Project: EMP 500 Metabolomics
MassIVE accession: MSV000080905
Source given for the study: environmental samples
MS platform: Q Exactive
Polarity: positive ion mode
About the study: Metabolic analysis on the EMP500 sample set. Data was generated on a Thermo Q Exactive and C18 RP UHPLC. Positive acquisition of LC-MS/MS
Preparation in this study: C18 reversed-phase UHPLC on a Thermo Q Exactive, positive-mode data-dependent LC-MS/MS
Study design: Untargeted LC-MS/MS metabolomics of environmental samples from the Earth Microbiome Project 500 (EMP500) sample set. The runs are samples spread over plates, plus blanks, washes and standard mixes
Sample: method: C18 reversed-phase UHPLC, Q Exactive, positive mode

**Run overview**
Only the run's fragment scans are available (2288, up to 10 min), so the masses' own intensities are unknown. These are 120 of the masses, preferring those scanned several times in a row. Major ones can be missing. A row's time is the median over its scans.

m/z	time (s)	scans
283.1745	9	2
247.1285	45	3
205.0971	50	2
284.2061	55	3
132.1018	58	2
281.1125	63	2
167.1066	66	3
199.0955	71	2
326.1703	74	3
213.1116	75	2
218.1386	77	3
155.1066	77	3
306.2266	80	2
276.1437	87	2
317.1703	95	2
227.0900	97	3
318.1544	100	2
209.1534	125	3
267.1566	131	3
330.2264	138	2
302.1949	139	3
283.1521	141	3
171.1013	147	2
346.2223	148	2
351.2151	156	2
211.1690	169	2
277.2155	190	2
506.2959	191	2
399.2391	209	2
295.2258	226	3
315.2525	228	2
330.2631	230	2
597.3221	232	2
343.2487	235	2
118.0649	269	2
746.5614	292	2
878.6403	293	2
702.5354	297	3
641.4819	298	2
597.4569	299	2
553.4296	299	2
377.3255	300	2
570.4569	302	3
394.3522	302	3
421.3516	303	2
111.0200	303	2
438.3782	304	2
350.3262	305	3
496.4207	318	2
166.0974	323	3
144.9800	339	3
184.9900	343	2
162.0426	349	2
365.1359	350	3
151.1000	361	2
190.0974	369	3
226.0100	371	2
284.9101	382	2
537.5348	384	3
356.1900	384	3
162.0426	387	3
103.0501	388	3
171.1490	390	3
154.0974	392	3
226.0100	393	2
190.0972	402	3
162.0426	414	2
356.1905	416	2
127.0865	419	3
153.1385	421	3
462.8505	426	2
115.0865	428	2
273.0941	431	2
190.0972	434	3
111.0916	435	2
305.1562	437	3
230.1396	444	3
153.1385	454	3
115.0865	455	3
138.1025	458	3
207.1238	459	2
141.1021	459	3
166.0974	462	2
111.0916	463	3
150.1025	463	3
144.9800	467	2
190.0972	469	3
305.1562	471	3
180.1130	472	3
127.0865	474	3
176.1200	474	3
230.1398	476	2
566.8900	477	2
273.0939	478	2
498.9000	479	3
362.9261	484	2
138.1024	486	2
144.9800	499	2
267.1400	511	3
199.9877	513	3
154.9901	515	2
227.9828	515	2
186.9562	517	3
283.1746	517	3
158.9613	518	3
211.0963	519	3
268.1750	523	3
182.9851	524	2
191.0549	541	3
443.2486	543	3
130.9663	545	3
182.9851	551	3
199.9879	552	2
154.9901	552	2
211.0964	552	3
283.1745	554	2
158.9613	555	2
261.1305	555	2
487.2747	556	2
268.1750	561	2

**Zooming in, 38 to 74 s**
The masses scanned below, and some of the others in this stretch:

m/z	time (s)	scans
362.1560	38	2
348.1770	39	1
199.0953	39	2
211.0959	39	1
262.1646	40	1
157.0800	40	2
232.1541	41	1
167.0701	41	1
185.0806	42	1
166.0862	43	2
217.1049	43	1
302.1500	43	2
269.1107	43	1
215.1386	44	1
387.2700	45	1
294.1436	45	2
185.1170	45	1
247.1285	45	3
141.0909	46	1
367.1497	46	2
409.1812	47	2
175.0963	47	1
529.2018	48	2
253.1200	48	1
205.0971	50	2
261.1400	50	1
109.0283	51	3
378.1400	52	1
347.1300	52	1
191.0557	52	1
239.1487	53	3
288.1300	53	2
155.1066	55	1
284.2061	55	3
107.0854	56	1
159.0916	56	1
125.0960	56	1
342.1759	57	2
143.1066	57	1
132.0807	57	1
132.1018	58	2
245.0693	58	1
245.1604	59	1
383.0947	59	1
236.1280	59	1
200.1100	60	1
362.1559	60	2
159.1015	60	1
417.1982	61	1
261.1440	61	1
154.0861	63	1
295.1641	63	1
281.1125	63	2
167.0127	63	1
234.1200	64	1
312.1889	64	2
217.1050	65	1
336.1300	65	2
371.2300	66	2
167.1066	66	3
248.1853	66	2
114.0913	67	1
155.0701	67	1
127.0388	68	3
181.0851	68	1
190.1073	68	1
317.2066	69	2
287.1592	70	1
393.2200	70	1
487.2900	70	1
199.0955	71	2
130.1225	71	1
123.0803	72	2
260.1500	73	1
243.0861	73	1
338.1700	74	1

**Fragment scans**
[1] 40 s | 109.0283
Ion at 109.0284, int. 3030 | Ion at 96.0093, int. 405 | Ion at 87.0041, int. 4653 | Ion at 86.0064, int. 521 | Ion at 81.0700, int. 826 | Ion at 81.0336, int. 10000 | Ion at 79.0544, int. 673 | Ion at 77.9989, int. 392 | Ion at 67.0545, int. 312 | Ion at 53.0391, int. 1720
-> Ion formula C6H5O2+; adduct and structure open.
Chance of each structure:
- 1,4-benzoquinone, O=C1C=CC(=O)C=C1 as [M+H]+ 0.27
- 5-Hydroxymethyl-2-furancarboxaldehyde, O=Cc1ccc(CO)o1 as [M+H-H2O]+ 0.10
- 1,2-Benzoquinone, O=C1C=CC=CC1=O as [M+H]+ 0.06
- none of these 0.57
Assigned peaks:
- 53.0391 C4H5+ loss of C2O2
- 81.0336 C5H5O+ loss of CO
- 109.0284 C6H5O2+ precursor

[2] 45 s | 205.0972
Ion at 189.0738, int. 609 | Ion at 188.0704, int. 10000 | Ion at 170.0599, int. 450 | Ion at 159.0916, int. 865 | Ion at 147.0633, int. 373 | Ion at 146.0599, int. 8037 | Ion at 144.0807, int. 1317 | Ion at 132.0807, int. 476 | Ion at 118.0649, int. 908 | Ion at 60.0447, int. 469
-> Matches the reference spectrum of Tryptophan. Formula C11H12N2O2, ion [M+H]+, structure NC(Cc1c[nH]c2ccccc12)C(=O)O. The isomer O=C(O)CNCc1c[nH]c2ccccc12 fits about as well.
Assigned peaks:
- 118.0649 C8H8N+ loss of C3H5NO2
- 132.0807 C9H10N+ loss of C2H3NO2
- 144.0807 C10H10N+ loss of CH3NO2
- 146.0599 C9H8NO+ loss of C2H5NO
- 159.0916 C10H11N2+ loss of CH2O2
- 170.0599 C11H8NO+ loss of H2O + NH3
- 188.0704 C11H10NO2+ loss of NH3

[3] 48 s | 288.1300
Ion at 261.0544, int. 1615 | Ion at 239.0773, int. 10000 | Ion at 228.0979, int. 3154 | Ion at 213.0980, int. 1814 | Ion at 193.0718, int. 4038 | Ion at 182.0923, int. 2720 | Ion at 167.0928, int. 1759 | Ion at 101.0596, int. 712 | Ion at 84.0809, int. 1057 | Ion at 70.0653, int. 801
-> Neutral losses: C2H5NO2 to 213.0980. Small ions: 167.0928 C7H11N4O+, 101.0596 C5H9O2+, 84.0809 C5H10N+, 70.0653 C4H8N+.

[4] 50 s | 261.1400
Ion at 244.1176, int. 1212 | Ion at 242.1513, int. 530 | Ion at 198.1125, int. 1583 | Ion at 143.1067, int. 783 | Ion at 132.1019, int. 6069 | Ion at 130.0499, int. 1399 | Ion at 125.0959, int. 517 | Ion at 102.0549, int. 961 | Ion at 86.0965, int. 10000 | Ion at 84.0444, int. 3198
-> Small ions: 84.0444 C4H6NO+.

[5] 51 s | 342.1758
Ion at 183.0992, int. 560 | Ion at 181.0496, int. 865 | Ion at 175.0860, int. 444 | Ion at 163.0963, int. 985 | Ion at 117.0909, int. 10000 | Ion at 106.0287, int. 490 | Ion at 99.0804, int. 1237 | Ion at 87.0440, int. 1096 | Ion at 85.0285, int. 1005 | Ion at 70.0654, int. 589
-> Ion C13H28NO9+, likely [M+NH4]+ of C13H24O9; structure open.
Assigned peaks:
- 85.0285 C4H5O2+
- 87.0440 C4H7O2+
- 99.0804 C6H11O+
- 117.0909 C6H13O2+
- 163.0963 C7H15O4+
- 181.0496 C9H9O4+

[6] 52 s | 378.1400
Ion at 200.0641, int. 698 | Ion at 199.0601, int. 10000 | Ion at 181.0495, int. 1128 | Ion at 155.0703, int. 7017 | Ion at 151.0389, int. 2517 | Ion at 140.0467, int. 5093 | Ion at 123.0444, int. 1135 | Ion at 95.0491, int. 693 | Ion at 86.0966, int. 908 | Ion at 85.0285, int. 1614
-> Ion formula C15H24NO10+; adduct and structure open.
Assigned peaks:
- 85.0285 C4H5O2+
- 95.0491 C6H7O+
- 123.0444 C7H7O2+
- 140.0467 C7H8O3+•
- 151.0389 C8H7O3+
- 155.0703 C8H11O3+
- 181.0495 C9H9O4+
- 199.0601 C9H11O5+

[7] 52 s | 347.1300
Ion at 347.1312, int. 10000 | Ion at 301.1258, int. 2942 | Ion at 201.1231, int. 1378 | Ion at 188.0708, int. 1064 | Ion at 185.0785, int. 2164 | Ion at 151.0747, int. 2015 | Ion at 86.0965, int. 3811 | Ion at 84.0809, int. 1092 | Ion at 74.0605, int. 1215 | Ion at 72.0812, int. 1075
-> Appears at about the same time as scan 5, and together they fit one molecule, C13H24O9, as [M+NH4]+ there and [M+Na]+ here. Without that clue: Neutral losses: CH2O2 to 301.1258, C6H10O5 to 185.0785. Small ions: 86.0965 C5H12N+, 84.0809 C5H10N+, 74.0605 C3H8NO+, 72.0812 C4H10N+.

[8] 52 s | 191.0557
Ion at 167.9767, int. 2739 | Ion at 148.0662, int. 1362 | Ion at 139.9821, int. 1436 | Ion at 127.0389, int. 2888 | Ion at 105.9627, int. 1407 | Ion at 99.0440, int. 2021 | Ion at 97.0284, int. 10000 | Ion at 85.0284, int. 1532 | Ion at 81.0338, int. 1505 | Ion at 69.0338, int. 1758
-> Ion formula C7H11O6+; adduct and structure open.
Assigned peaks:
- 69.0338 C4H5O+
- 81.0338 C5H5O+
- 85.0284 C4H5O2+
- 97.0284 C5H5O2+ loss of C2H6O4
- 99.0440 C5H7O2+ loss of C2H4O4
- 127.0389 C6H7O3+ loss of CH2O2 + H2O

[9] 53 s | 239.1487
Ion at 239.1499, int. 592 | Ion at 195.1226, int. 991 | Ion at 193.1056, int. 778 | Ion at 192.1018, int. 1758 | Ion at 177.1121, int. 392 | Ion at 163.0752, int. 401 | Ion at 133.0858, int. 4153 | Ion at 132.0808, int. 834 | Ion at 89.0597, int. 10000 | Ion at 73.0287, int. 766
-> Ion formula C10H23O6+; adduct and structure open. May be an in-source fragment.
Assigned peaks:
- 73.0287 C3H5O2+
- 89.0597 C4H9O2+
- 133.0858 C6H13O3+
- 195.1226 C8H19O5+ loss of C2H4O
- 239.1499 C10H23O6+ precursor

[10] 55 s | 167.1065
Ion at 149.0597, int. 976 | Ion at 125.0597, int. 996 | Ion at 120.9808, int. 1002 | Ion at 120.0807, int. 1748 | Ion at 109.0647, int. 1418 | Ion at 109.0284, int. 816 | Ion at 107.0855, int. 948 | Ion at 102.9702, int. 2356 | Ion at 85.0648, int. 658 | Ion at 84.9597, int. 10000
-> Small ions: 125.0597 C7H9O2+, 120.0807 C8H10N+, 109.0647 C7H9O+, 109.0284 C6H5O2+, 107.0855 C8H11+, 85.0648 C5H9O+.

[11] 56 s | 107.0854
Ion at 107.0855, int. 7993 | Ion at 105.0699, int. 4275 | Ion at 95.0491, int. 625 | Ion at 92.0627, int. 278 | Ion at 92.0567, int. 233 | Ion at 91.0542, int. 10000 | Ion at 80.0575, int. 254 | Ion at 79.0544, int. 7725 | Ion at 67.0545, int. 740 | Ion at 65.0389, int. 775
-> Ion formula C8H11+; adduct and structure open.
Assigned peaks:
- 65.0389 C5H5+ loss of C3H6
- 67.0545 C5H7+ loss of C3H4
- 79.0544 C6H7+ loss of C2H4
- 91.0542 C7H7+ loss of CH4
- 107.0855 C8H11+ precursor

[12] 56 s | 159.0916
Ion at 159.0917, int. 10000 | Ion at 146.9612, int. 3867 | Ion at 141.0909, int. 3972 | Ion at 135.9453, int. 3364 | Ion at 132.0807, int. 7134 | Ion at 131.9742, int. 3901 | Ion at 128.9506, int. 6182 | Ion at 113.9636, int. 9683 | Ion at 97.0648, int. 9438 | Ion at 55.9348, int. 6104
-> Ion formula C10H11N2+; adduct and structure open. This scan alone may not settle the call. Some main peaks are unassigned, so the spectrum may be mixed.

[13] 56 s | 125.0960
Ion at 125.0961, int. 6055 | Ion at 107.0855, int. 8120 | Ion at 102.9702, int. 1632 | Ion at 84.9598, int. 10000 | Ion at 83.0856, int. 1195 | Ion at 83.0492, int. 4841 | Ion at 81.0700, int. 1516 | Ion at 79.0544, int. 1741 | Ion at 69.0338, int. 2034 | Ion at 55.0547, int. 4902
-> Ion formula probably C8H13O+. May be an in-source fragment.
Assigned peaks:
- 55.0547 C4H7+ loss of C4H6O
- 69.0338 C4H5O+ loss of C4H8
- 79.0544 C6H7+ loss of C2H6O
- 81.0700 C6H9+ loss of C2H4O
- 83.0492 C5H7O+ loss of C3H6
- 83.0856 C6H11+ loss of C2H2O
- 107.0855 C8H11+ loss of H2O
- 125.0961 C8H13O+ precursor

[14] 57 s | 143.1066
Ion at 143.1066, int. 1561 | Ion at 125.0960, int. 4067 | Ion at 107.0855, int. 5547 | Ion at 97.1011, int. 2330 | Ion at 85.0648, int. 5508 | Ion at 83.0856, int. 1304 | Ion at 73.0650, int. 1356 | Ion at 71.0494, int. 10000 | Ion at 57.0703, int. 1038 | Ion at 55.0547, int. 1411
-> Ion formula C8H15O2+; adduct and structure open.
Assigned peaks:
- 55.0547 C4H7+ loss of C4H8O2
- 57.0703 C4H9+ loss of C4H6O2
- 71.0494 C4H7O+ loss of C4H8O
- 73.0650 C4H9O+ loss of C4H6O
- 83.0856 C6H11+ loss of C2H4O2
- 85.0648 C5H9O+ loss of C3H6O
- 97.1011 C7H13+ loss of CH2O2
- 107.0855 C8H11+ loss of 2 H2O
- 125.0960 C8H13O+ loss of H2O
- 143.1066 C8H15O2+ precursor

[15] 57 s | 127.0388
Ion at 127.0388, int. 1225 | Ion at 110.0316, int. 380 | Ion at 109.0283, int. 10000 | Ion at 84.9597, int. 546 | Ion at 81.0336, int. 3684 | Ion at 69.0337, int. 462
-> Ion formula C6H7O3+; adduct and structure open.
Assigned peaks:
- 69.0337 C4H5O+ loss of C2H2O2
- 81.0336 C5H5O+ loss of CH2O2
- 109.0283 C6H5O2+ loss of H2O
- 127.0388 C6H7O3+ precursor

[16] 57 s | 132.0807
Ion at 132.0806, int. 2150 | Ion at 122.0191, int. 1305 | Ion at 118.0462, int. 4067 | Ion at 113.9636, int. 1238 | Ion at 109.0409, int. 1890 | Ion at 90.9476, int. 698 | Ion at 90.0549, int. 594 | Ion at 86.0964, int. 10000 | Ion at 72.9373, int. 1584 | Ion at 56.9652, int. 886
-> Ion formula probably C9H10N+. This scan alone may not settle the call. Some main peaks are unassigned, so the spectrum may be mixed.

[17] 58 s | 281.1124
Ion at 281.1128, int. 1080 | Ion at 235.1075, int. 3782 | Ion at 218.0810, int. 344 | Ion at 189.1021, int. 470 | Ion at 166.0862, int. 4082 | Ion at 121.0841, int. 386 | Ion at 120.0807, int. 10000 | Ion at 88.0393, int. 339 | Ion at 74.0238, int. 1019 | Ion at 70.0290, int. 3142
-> [M+H]+ of C13H16N2O5; best candidate, uncertain: beta-aspartyl-phenylalanine, NC(CC(=O)NC(Cc1ccccc1)C(=O)O)C(=O)O.
Chance of each structure for C13H16N2O5 [M+H]+:
- beta-aspartyl-phenylalanine, NC(CC(=O)NC(Cc1ccccc1)C(=O)O)C(=O)O 0.62
- Asp-Phe, NC(CC(=O)O)C(=O)NC(Cc1ccccc1)C(=O)O 0.05
- none of these 0.33
Assigned peaks:
- 70.0290 C3H4NO+
- 74.0238 C2H4NO2+
- 120.0807 C8H10N+
- 166.0862 C9H12NO2+
- 189.1021 C11H13N2O+ loss of C2H4O4
- 235.1075 C12H15N2O3+ loss of CH2O2
- 281.1128 C13H17N2O5+ precursor

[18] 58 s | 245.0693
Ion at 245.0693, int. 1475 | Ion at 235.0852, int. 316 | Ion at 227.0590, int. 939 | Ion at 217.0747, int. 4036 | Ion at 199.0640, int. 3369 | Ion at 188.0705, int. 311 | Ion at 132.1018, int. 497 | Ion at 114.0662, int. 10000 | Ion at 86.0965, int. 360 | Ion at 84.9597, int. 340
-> Neutral losses: CO to 217.0747, CH2O2 to 199.0640. Small ions: 114.0662 C4H8N3O+.

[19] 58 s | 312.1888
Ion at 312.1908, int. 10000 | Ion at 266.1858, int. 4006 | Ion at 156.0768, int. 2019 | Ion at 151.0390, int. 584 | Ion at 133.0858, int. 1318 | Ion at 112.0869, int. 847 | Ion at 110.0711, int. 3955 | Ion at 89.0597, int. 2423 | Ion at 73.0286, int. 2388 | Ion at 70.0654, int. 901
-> Ion C15H26N3O4+, likely [M+H]+ of C15H25N3O4; structure open.
Assigned peaks:
- 70.0654 C4H8N+
- 73.0286 C3H5O2+
- 110.0711 C5H8N3+
- 112.0869 C5H10N3+
- 151.0390 C8H7O3+
- 156.0768 C6H10N3O2+
- 266.1858 C14H24N3O2+ loss of CH2O2
- 312.1908 C15H26N3O4+ precursor

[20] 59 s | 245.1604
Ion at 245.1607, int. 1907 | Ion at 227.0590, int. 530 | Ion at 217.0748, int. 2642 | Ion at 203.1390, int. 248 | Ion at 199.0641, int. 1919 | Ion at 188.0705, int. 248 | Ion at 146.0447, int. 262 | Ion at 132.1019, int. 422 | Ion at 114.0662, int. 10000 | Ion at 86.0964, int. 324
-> Ion formula probably C10H21N4O3+. This spectrum alone may not be enough to confirm it.
Assigned peaks:
- 114.0662 C4H8N3O+
- 132.1019 C6H14NO2+
- 245.1607 C10H21N4O3+ precursor

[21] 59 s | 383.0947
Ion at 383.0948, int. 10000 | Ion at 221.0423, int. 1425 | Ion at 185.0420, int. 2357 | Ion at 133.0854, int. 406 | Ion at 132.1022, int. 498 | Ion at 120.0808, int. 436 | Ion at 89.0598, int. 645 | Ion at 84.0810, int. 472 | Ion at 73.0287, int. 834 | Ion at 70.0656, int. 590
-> Neutral losses: C6H10O5 to 221.0423. Small ions: 132.1022 C6H14NO2+, 120.0808 C8H10N+, 89.0598 C4H9O2+, 84.0810 C5H10N+, 73.0287 C3H5O2+, 70.0656 C4H8N+.

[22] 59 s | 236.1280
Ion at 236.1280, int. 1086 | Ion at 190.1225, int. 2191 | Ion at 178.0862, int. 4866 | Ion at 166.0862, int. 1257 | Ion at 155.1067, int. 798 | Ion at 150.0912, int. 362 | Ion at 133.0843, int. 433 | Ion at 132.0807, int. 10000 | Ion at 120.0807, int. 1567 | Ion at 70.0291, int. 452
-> Likely 2-(3-oxobutylamino)-3-phenylpropanoic acid, CC(=O)CCNC(Cc1ccccc1)C(=O)O (C13H17NO3, [M+H]+).
Chance of each structure for C13H17NO3 [M+H]+:
- 2-(3-oxobutylamino)-3-phenylpropanoic acid, CC(=O)CCNC(Cc1ccccc1)C(=O)O 0.71
- 2-amino-3-[4-(3-oxobutyl)phenyl]propanoic acid, CC(=O)CCc1ccc(CC(N)C(=O)O)cc1 0.04
- none of these 0.25
Assigned peaks:
- 70.0291 C3H4NO+
- 120.0807 C8H10N+ phenylalanine immonium
- 132.0807 C9H10N+
- 155.1067 C9H15O2+ loss of C4H3NO
- 166.0862 C9H12NO2+ from *NC(Cc1ccccc1)C(=O)O
- 178.0862 C10H12NO2+ from *CNC(Cc1ccccc1)C(=O)O
- 190.1225 C12H16NO+ loss of CH2O2
- 236.1280 C13H18NO3+ precursor

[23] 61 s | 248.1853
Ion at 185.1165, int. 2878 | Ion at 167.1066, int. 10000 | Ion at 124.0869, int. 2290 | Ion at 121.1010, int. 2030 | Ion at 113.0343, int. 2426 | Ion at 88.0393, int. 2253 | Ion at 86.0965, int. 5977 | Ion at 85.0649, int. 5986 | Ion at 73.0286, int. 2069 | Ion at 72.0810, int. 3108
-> Ion formula C12H26NO4+; adduct and structure open.
Assigned peaks:
- 73.0286 C3H5O2+
- 85.0649 C5H9O+
- 121.1010 C9H13+
- 167.1066 C10H15O2+
- 185.1165 C10H17O3+

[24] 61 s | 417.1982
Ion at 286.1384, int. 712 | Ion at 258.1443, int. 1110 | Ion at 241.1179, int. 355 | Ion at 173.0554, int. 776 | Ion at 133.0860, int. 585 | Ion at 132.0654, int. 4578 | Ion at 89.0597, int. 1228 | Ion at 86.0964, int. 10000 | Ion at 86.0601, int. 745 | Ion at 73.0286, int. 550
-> Ion C17H29N4O8+, likely [M+H]+ of C17H28N4O8; structure open.
Chance of each structure for C17H28N4O8 [M+H]+:
- CCC(C)C(NC(=O)C(CC(=O)O)NC(=O)CN)C(=O)N1CC(O)CC1C(=O)O (in silico) 0.15
- CC(C)CC(NC(=O)C(CC(=O)O)NC(=O)CN)C(=O)N1CC(O)CC1C(=O)O (in silico) 0.04
- none of these 0.81
Assigned peaks:
- 73.0286 C3H5O2+
- 86.0601 C4H8NO+
- 86.0964 C5H12N+
- 89.0597 C4H9O2+
- 132.0654 C5H10NO3+
- 133.0860 C6H13O3+
- 173.0554 C6H9N2O4+
- 258.1443 C11H20N3O4+

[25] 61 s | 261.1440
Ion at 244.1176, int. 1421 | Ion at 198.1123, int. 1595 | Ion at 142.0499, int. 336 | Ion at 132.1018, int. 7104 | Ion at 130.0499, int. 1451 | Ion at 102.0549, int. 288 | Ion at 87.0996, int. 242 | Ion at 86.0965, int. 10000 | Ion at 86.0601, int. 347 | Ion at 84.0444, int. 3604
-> Putatively gamma-Glutamylleucine (C11H20N2O5, [M+H]+): CC(C)CC(NC(=O)CCC(N)C(=O)O)C(=O)O Regioisomers cannot be ruled out by MS2.
Assigned peaks:
- 84.0444 C4H6NO+
- 86.0601 C4H8NO+
- 86.0965 C5H12N+
- 102.0549 C4H8NO2+
- 130.0499 C5H8NO3+
- 132.1018 C6H14NO2+
- 142.0499 C6H8NO3+
- 198.1123 C10H16NO3+ loss of CH5NO2
- 244.1176 C11H18NO5+ loss of NH3

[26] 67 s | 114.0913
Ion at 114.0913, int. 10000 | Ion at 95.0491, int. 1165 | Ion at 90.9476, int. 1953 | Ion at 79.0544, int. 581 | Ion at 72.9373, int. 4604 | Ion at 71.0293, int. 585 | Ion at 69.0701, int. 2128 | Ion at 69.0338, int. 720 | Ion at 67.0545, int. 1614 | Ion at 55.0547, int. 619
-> Ion C6H12NO+, likely [M+H]+ of C6H11NO; structure open.

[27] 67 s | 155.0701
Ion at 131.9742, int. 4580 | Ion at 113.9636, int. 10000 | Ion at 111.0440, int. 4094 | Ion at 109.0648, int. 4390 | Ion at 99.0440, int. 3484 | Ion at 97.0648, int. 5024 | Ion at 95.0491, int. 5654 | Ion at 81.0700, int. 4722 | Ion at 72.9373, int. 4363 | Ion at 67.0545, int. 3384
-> Ion formula C8H11O3+; adduct and structure open.
Assigned peaks:
- 67.0545 C5H7+ loss of C3H4O3
- 81.0700 C6H9+ loss of C2H2O3
- 95.0491 C6H7O+ loss of C2H4O2
- 97.0648 C6H9O+ loss of C2H2O2
- 99.0440 C5H7O2+ loss of C3H4O
- 109.0648 C7H9O+ loss of CH2O2
- 111.0440 C6H7O2+ loss of C2H4O

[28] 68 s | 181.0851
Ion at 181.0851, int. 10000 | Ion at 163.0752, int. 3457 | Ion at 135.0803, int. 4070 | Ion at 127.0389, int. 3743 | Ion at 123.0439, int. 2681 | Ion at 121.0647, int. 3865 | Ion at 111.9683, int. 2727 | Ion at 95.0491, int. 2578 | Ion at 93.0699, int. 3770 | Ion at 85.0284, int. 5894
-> Neutral losses: H2O to 163.0752, CH2O2 to 135.0803, C2H4O2 to 121.0647. Small ions: 135.0803 C9H11O+, 127.0389 C6H7O3+, 123.0439 C7H7O2+, 121.0647 C8H9O+, 95.0491 C6H7O+, 93.0699 C7H9+, 85.0284 C4H5O2+.

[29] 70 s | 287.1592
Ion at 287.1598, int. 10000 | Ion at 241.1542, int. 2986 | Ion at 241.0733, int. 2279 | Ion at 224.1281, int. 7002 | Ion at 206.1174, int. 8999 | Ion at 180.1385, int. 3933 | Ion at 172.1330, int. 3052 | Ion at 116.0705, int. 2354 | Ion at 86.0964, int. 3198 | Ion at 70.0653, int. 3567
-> Ion C13H23N2O5+, likely [M+H]+ of C13H22N2O5; structure open. Class: Carboxylic acids and derivatives.
Assigned peaks:
- 70.0653 C4H8N+
- 86.0964 C5H12N+
- 116.0705 C5H10NO2+
- 172.1330 C9H18NO2+
- 180.1385 C11H18NO+
- 206.1174 C12H16NO2+
- 224.1281 C12H18NO3+ loss of CH5NO2
- 241.1542 C12H21N2O3+ loss of CH2O2
- 287.1598 C13H23N2O5+ precursor

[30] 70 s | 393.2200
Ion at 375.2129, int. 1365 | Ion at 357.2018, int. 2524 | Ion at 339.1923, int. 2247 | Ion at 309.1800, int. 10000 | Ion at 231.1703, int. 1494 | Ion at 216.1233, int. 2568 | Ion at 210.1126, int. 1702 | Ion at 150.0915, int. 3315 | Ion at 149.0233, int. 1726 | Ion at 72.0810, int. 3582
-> Small ions: 150.0915 C9H12NO+, 72.0810 C4H10N+.

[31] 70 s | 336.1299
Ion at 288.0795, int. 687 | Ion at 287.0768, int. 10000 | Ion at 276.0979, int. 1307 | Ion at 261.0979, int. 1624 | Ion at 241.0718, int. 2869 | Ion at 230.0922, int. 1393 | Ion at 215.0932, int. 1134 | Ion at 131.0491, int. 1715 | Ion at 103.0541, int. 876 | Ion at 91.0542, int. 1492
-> Ion formula probably C14H18N5O5+.
Assigned peaks:
- 91.0542 C7H7+
- 103.0541 C8H7+
- 131.0491 C9H7O+
- 215.0932 C11H11N4O+
- 230.0922 C12H12N3O2+
- 241.0718 C12H9N4O2+
- 261.0979 C12H13N4O3+ loss of C2H5NO2
- 276.0979 C13H14N3O4+ loss of CH4N2O
- 287.0768 C13H11N4O4+

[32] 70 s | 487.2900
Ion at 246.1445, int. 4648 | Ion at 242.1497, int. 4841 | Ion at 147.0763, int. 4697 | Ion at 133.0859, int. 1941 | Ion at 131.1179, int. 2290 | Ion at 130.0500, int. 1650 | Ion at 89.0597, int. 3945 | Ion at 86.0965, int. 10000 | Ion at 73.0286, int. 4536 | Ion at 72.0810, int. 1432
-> Small ions: 147.0763 C5H11N2O3+, 133.0859 C6H13O3+, 131.1179 C6H15N2O+, 130.0500 C5H8NO3+, 89.0597 C4H9O2+, 86.0965 C5H12N+, 73.0286 C3H5O2+, 72.0810 C4H10N+.

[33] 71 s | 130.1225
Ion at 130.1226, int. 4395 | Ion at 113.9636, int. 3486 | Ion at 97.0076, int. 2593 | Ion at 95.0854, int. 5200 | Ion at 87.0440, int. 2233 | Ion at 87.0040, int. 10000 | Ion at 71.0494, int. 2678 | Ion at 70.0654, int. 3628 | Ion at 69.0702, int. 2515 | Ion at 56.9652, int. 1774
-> Ion C7H16NO+, likely [M+H]+ of C7H15NO; structure open. Some main peaks are unassigned, so the spectrum may be mixed.

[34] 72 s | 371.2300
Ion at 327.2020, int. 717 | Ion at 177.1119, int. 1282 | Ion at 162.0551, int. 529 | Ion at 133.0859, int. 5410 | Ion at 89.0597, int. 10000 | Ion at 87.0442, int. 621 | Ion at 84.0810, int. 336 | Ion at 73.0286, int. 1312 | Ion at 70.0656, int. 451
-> Likely Octaethylene glycol, OCCOCCOCCOCCOCCOCCOCCOCCO or a close isomer (C16H34O9, [M+H]+).
Chance of each structure for C16H34O9 [M+H]+:
- Octaethylene glycol, OCCOCCOCCOCCOCCOCCOCCOCCO 0.46
- none of these 0.54
Assigned peaks:
- 73.0286 C3H5O2+
- 87.0442 C4H7O2+
- 89.0597 C4H9O2+
- 133.0859 C6H13O3+
- 177.1119 C8H17O4+
- 327.2020 C14H31O8+ loss of C2H4O

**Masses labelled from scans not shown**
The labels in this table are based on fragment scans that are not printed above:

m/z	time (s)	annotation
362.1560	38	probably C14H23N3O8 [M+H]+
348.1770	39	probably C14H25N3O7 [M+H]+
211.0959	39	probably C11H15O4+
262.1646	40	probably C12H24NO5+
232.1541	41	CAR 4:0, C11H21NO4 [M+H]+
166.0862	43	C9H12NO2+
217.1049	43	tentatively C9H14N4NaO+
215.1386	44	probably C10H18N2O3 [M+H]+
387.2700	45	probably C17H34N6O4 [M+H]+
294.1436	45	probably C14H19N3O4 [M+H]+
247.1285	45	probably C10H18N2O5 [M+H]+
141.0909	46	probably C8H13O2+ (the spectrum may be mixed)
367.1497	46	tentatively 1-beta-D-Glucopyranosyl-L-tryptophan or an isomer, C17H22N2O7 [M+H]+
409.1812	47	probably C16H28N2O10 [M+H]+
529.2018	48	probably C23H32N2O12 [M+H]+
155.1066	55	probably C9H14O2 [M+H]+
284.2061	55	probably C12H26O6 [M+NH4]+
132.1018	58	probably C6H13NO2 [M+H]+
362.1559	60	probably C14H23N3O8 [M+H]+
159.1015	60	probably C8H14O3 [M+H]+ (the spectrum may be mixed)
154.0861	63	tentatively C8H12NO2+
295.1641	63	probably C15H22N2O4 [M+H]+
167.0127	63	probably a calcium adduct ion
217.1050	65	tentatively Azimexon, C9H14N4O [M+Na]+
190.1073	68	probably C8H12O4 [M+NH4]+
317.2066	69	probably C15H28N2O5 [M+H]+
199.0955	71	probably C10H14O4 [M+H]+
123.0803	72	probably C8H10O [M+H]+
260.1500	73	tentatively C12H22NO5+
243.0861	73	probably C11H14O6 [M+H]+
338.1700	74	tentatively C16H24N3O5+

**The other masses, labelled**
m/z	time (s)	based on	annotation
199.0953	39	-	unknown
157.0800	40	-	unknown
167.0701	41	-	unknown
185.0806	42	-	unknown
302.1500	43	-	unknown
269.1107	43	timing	probably [M+Na]+ of the molecule that gives 247.1285 (C10H18N2O5)
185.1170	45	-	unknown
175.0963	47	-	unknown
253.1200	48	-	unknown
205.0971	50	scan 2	putatively Tryptophan or an isomer, C11H12N2O2 [M+H]+
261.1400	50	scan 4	unknown
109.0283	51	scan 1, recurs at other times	C6H5O2+ (perhaps background, or a peak's tail)
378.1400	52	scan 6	C15H24NO10+
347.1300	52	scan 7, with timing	probably [M+Na]+ of the molecule that gives 342.1759 (C13H24O9)
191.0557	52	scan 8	C7H11O6+
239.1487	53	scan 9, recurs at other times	C10H23O6+ (perhaps background, or a peak's tail)
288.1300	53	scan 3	unknown
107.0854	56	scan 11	C8H11+
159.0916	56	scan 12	probably C10H11N2+ (the spectrum may be mixed)
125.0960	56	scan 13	tentatively C8H13O+
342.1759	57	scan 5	probably C13H24O9 [M+NH4]+
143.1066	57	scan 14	C8H15O2+
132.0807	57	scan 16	tentatively C9H10N+ (the spectrum may be mixed)
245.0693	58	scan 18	unknown
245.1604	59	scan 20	tentatively C10H21N4O3+
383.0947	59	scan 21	unknown
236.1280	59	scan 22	likely 2-(3-oxobutylamino)-3-phenylpropanoic acid, C13H17NO3 [M+H]+
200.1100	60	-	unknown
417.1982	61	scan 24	probably C17H28N4O8 [M+H]+
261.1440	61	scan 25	putatively gamma-Glutamylleucine or an isomer, C11H20N2O5 [M+H]+
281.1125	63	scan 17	tentatively beta-aspartyl-phenylalanine, C13H16N2O5 [M+H]+
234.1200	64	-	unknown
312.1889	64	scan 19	probably C15H25N3O4 [M+H]+
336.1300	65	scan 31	tentatively C14H18N5O5+
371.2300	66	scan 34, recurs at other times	likely Octaethylene glycol or an isomer, C16H34O9 [M+H]+, usually a lab contaminant (perhaps background, or a peak's tail)
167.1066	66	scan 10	unknown
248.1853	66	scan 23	C12H26NO4+
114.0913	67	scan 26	probably C6H11NO [M+H]+
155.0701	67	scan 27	C8H11O3+
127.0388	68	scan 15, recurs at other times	C6H7O3+ (perhaps background, or a peak's tail)
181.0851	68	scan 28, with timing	probably [M+H-H2O]+ of the molecule that gives 199.0955 (C10H14O4)
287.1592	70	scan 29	probably C13H22N2O5 [M+H]+
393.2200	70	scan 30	unknown
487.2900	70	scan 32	unknown
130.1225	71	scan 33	probably C7H15NO [M+H]+ (the spectrum may be mixed)

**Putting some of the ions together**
- At 45 s, 2 masses probably come from one molecule, C10H18N2O5: 247.1285 [M+H]+ and 269.1107 [M+Na]+.
- At 57 s, 2 masses probably come from one molecule, C13H24O9: 342.1759 [M+NH4]+ and 347.1300 [M+Na]+.
- At 71 s, 2 masses probably come from one molecule, C10H14O4: 199.0955 [M+H]+ and 181.0851 [M+H-H2O]+.